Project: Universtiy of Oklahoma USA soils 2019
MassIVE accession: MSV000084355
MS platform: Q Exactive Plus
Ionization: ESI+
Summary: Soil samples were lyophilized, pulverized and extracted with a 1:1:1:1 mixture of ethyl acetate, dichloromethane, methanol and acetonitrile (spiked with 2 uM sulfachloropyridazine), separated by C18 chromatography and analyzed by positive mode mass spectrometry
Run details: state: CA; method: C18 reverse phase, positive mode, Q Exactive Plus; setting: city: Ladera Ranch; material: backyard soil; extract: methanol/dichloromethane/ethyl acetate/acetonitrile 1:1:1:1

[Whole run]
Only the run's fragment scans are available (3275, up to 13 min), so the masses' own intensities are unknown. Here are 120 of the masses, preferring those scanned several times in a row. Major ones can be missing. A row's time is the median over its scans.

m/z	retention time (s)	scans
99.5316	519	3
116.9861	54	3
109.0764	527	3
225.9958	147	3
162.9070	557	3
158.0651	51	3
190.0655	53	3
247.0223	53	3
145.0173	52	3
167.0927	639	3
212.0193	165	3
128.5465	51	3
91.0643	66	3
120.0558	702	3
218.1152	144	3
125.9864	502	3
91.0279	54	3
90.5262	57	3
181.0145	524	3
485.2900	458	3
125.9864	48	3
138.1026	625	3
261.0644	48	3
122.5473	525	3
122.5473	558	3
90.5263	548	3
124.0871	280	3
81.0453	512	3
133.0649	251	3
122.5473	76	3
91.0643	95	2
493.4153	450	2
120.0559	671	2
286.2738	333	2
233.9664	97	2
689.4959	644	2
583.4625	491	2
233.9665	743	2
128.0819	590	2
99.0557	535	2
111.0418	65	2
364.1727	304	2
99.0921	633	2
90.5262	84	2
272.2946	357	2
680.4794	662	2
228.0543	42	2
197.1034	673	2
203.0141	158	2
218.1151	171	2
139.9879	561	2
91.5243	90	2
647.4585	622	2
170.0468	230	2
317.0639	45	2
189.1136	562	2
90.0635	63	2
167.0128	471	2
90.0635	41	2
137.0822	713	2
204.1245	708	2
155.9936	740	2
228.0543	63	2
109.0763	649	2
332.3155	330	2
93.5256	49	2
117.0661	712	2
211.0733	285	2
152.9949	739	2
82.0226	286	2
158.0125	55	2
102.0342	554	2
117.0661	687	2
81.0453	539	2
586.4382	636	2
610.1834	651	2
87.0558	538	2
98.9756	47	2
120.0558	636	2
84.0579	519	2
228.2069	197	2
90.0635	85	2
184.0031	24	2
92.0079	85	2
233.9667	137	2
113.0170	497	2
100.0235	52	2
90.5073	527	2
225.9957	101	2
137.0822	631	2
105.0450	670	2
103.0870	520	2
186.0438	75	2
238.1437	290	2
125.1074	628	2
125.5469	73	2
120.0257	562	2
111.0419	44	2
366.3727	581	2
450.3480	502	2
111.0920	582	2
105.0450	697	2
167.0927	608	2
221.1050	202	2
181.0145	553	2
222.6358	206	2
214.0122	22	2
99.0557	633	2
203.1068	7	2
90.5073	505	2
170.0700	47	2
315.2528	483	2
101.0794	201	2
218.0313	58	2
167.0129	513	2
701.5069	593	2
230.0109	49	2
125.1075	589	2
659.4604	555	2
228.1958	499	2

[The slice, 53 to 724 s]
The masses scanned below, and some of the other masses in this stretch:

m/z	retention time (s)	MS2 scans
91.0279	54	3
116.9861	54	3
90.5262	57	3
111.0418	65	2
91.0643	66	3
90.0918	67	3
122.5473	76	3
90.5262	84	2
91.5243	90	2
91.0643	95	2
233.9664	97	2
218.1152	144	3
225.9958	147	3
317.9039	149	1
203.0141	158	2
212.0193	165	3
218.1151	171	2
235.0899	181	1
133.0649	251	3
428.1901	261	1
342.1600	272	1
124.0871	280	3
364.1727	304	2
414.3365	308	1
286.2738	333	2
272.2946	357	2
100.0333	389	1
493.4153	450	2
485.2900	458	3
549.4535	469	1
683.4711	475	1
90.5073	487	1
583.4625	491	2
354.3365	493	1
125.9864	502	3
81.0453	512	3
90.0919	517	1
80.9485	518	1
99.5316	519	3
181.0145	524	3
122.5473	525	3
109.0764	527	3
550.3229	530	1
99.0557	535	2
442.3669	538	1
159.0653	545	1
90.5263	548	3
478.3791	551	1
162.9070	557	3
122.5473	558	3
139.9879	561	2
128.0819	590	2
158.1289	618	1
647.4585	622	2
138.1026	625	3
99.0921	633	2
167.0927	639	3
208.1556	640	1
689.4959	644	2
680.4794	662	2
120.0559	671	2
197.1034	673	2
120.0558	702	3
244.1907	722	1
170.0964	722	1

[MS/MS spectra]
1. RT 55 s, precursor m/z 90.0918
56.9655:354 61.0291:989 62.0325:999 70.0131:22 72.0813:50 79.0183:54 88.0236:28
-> Best ion formula, uncertain: C4H12NO+. This ion alone may not settle the call. Much of the strong signal is not assigned to this ion.

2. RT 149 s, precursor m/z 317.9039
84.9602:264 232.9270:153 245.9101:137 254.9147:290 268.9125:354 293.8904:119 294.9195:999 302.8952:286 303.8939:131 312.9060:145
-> Likely inorganic or metal-containing ion. (p = 0.65)

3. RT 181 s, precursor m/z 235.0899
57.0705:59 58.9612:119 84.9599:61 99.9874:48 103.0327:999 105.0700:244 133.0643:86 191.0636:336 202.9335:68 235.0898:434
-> Candidate ion formulas, none certain: C12H15N2OS+, score 0.91. The first would be C12H14N2OS as [M+H]+. If C12H15N2OS+: peaks explained: 191.0636 C10H11N2S+, 133.0643 C9H9O+, 105.0700 C8H9+, 103.0327 C3H7N2S+, 57.0705 C4H9+. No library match.

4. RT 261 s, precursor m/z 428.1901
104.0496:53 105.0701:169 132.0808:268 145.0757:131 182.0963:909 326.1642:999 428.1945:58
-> Fragments with one fitting formula: 145.0757 C9H9N2+, 132.0808 C9H10N+, 105.0701 C8H9+, 104.0496 C7H6N+. Candidate ion formulas, none certain: C25H26N5S+, score 0.18. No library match.

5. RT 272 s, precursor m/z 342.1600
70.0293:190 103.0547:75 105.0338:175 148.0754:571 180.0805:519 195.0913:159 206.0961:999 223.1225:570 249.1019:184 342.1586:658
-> Best ion formula, uncertain: C22H20N3O+. (p = 0.51).
Peaks: 342.1586 C22H20N3O+ (precursor) | 249.1019 C16H13N2O+ loss of C6H7N | 223.1225 C15H15N2+ loss of C7H5NO | 206.0961 C15H12N+ loss of C7H8N2O | 195.0913 C13H11N2+ loss of C9H9NO | 180.0805 C13H10N+ loss of C9H10N2O | 148.0754 C9H10NO+ loss of C13H10N2 | 105.0338 C7H5O+ | 103.0547 C8H7+ | 70.0293 C3H4NO+

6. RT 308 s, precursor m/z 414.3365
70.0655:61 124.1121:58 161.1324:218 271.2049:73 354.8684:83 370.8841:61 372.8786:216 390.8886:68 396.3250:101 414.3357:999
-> Tentatively Solasodine, CC1CCC2(NC1)OC1CC3C4CC=C5CC(O)CCC5(C)C4CCC3(C)C1C2C or a related isomer (C27H43NO2, [M+H]+). (p = 0.63). Likely class: Steroids and steroid derivatives.
Peaks: 414.3357 C27H44NO2+ (precursor) | 396.3250 C27H42NO+ loss of H2O | 271.2049 C19H27O+ loss of C8H17NO | 161.1324 C12H17+ | 124.1121 C8H14N+ | 70.0655 C4H8N+
Candidates for C27H43NO2 [M+H]+, with the chance of each: 0.45 Solasodine, CC1CCC2(NC1)OC1CC3C4CC=C5CC(O)CCC5(C)C4CCC3(C)C1C2C | 0.07 CC1CCC2(NC1)OC1CC3C4CCC5CCC=C(O)C5(C)C4CCC3(C)C1C2C | 0.48 not listed

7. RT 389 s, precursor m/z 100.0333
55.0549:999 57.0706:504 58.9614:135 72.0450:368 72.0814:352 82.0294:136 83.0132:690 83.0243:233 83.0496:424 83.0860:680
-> Fragments with one fitting formula: 55.0549 C4H7+. No confident formula. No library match.

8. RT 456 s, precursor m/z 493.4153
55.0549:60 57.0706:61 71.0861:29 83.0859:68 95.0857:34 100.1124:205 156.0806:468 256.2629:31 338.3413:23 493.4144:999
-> Likely formula C33H53N2O ([M]+, ion C33H53N2O+). (p = 0.85). Likely class: Pyridines and derivatives.
Peaks: 493.4144 C33H53N2O+ (precursor) | 338.3413 C22H44NO+ loss of C11H9N | 256.2629 C16H34NO+ | 156.0806 C11H10N+ | 100.1124 C6H14N+ | 95.0857 C7H11+ | 83.0859 C6H11+ | 71.0861 C5H11+ | 57.0706 C4H9+ | 55.0549 C4H7+

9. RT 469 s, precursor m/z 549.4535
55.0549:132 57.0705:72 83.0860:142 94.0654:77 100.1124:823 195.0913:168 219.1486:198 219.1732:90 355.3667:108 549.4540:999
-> Fragments with one fitting formula: 100.1124 C6H14N+, 94.0654 C6H8N+, 83.0860 C6H11+, 57.0705 C4H9+, 55.0549 C4H7+. No confident formula. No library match.

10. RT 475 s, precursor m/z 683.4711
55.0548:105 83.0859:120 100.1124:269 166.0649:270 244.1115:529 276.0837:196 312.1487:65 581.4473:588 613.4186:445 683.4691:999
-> Fragments with one fitting formula: 100.1124 C6H14N+, 83.0859 C6H11+, 55.0548 C4H7+. No confident formula. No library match.

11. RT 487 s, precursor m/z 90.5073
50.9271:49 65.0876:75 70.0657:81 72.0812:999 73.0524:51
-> No confident formula. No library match.

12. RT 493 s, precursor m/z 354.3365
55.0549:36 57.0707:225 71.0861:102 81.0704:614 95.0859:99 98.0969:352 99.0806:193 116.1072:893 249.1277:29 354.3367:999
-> Tentatively N-(6-oxohexyl)hexadecanamide, CCCCCCCCCCCCCCCC(=O)NCCCCCC=O or a related isomer (C22H43NO2, [M+H]+). (p = 0.64).
Peaks: 354.3367 C22H44NO2+ (precursor) | 116.1072 C6H14NO+ | 99.0806 C6H11O+ | 98.0969 C6H12N+ | 95.0859 C7H11+ | 81.0704 C6H9+ | 71.0861 C5H11+ | 57.0707 C4H9+ | 55.0549 C4H7+

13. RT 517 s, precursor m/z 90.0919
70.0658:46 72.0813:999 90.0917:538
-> [M+H]+ of C4H11NO, probably Dimethylethanolamine, CN(C)CCO. (p = 0.77). Likely class: Organonitrogen compounds.
Peaks: 90.0917 C4H12NO+ (precursor) | 72.0813 C4H10N+ loss of H2O
Candidates for C4H11NO [M+H]+, with the chance of each: 0.77 Dimethylethanolamine, CN(C)CCO | 0.23 not listed

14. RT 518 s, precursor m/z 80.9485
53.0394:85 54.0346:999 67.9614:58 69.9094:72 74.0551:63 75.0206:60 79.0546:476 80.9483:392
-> No confident formula. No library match.

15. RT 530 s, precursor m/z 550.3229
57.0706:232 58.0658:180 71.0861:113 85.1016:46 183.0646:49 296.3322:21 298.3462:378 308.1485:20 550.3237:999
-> Candidate ion formulas, none certain: C26H48NO11+, score 0.78. If C26H48NO11+: fragment formulas: 298.3462 C20H44N+, 296.3322 C20H42N+, 183.0646 C9H11O4+, 85.1016 C6H13+, 71.0861 C5H11+, 57.0706 C4H9+. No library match.

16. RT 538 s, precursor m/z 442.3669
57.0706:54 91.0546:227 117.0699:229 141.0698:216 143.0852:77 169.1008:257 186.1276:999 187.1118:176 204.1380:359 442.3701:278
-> Best ion formula, uncertain: C29H48NO2+. (p = 0.51).
Peaks: 442.3701 C29H48NO2+ (precursor) | 204.1380 C13H18NO+ | 187.1118 C13H15O+ | 186.1276 C13H16N+ | 169.1008 C13H13+ | 143.0852 C11H11+ | 141.0698 C11H9+ | 117.0699 C9H9+ | 91.0546 C7H7+ | 57.0706 C4H9+

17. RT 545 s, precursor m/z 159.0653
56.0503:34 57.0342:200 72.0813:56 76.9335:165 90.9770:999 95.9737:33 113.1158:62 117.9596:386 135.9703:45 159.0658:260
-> Best ion formula, uncertain: C7H11O4+. Much of the strong signal is not assigned to this ion.

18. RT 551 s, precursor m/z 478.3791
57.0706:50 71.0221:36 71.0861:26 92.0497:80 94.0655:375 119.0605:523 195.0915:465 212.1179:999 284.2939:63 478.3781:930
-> Likely formula C31H47N3O ([M+H]+, ion C31H48N3O+). (p = 0.87).
Peaks: 478.3781 C31H48N3O+ (precursor) | 284.2939 C18H38NO+ loss of C13H10N2 | 212.1179 C13H14N3+ | 195.0915 C13H11N2+ | 119.0605 C7H7N2+ | 94.0655 C6H8N+ | 92.0497 C6H6N+ | 57.0706 C4H9+
Candidates for C31H47N3O [M+H]+, with the chance of each: 0.20 CCCCCCCCCCCCCCCCCC(=O)NC(=Nc1ccccc1)Nc1ccccc1 (in silico) | 0.80 not listed

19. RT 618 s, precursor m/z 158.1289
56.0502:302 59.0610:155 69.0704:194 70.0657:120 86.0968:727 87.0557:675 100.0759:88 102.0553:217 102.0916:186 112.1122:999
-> Likely formula C7H15N3O ([M+H]+, ion C7H16N3O+). (p = 0.84).
Peaks: 102.0916 C5H12NO+ loss of C2H4N2 | 100.0759 C5H10NO+ loss of C2H6N2 | 87.0557 C3H7N2O+ loss of C4H9N | 86.0968 C5H12N+ loss of C2H4N2O | 70.0657 C4H8N+ loss of C3H8N2O | 69.0704 C5H9+ loss of C2H7N3O | 59.0610 C2H7N2+ loss of C5H9NO | 56.0502 C3H6N+ loss of C4H10N2O

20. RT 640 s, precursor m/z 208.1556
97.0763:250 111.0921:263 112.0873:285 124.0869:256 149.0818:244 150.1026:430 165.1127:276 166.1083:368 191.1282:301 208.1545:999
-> Mass differences fit C3H6 to 166.1083, C3H9N to 149.0818. Fragments with one fitting formula: 150.1026 C8H12N3+, 124.0869 C6H10N3+, 111.0921 C6H11N2+, 97.0763 C5H9N2+. No confident formula. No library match.

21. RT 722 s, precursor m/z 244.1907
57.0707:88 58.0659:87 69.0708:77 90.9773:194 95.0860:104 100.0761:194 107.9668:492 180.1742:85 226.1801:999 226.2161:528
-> Likely formula C13H25NO3 ([M+H]+, ion C13H26NO3+). (p = 0.85).
Peaks: 226.1801 C13H24NO2+ loss of H2O | 180.1742 C12H22N+ loss of CH2O2 + H2O | 100.0761 C5H10NO+ loss of C8H16O2 | 95.0860 C7H11+ loss of C6H15NO3 | 69.0708 C5H9+ loss of C8H17NO3 | 58.0659 C3H8N+ loss of C10H18O3 | 57.0707 C4H9+ loss of C9H17NO3

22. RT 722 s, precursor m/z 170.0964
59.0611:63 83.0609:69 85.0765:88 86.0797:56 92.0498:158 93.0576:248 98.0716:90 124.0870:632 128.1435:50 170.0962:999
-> Composition C12H12N+; not identified further.

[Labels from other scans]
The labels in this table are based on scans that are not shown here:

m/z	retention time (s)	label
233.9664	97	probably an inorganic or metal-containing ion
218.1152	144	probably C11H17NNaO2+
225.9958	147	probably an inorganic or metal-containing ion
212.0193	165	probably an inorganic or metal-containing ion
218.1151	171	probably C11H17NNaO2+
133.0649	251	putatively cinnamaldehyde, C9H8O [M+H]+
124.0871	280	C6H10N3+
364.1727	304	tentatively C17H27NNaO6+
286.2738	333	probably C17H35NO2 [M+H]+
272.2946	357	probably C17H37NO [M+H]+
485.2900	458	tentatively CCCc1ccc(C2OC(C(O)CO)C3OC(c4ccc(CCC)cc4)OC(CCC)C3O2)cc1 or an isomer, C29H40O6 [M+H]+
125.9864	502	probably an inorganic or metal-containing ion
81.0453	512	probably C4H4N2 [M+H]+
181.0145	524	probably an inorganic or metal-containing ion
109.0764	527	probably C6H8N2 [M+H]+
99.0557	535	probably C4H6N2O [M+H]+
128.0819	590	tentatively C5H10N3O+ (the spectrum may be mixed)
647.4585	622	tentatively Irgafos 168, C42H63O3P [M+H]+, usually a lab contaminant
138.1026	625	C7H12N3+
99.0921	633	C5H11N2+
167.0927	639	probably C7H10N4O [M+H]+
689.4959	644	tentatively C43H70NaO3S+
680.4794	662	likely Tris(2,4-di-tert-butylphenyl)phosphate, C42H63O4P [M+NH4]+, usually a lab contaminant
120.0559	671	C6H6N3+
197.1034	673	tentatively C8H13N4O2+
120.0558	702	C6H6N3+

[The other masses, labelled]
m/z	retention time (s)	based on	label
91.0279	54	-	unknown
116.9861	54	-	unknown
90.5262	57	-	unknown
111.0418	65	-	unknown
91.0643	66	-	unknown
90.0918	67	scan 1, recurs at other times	tentatively C4H12NO+ (the spectrum may be mixed) (perhaps background, or a peak's tail)
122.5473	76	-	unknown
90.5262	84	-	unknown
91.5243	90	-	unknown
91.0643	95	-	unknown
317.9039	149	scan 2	probably an inorganic or metal-containing ion
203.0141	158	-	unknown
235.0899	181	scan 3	unknown
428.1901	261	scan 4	unknown
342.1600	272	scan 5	tentatively C22H20N3O+
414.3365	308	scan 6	tentatively Solasodine or an isomer, C27H43NO2 [M+H]+
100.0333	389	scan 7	unknown
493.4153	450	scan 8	probably C33H53N2O [M]+
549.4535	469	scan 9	unknown
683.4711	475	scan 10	unknown
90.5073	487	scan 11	unknown
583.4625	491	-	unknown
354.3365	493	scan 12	tentatively N-(6-oxohexyl)hexadecanamide or an isomer, C22H43NO2 [M+H]+
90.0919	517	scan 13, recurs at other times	likely Dimethylethanolamine, C4H11NO [M+H]+ (perhaps background, or a peak's tail)
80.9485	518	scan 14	unknown
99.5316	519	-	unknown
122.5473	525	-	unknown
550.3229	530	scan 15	unknown
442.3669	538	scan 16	tentatively C29H48NO2+
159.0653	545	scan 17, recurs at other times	tentatively C7H11O4+ (the spectrum may be mixed) (perhaps background, or a peak's tail)
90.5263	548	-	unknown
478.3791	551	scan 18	probably C31H47N3O [M+H]+
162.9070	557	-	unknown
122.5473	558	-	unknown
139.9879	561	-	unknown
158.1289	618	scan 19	probably C7H15N3O [M+H]+
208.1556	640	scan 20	unknown
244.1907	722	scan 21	probably C13H25NO3 [M+H]+
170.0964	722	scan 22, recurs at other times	probably C12H12N+ (perhaps background, or a peak's tail)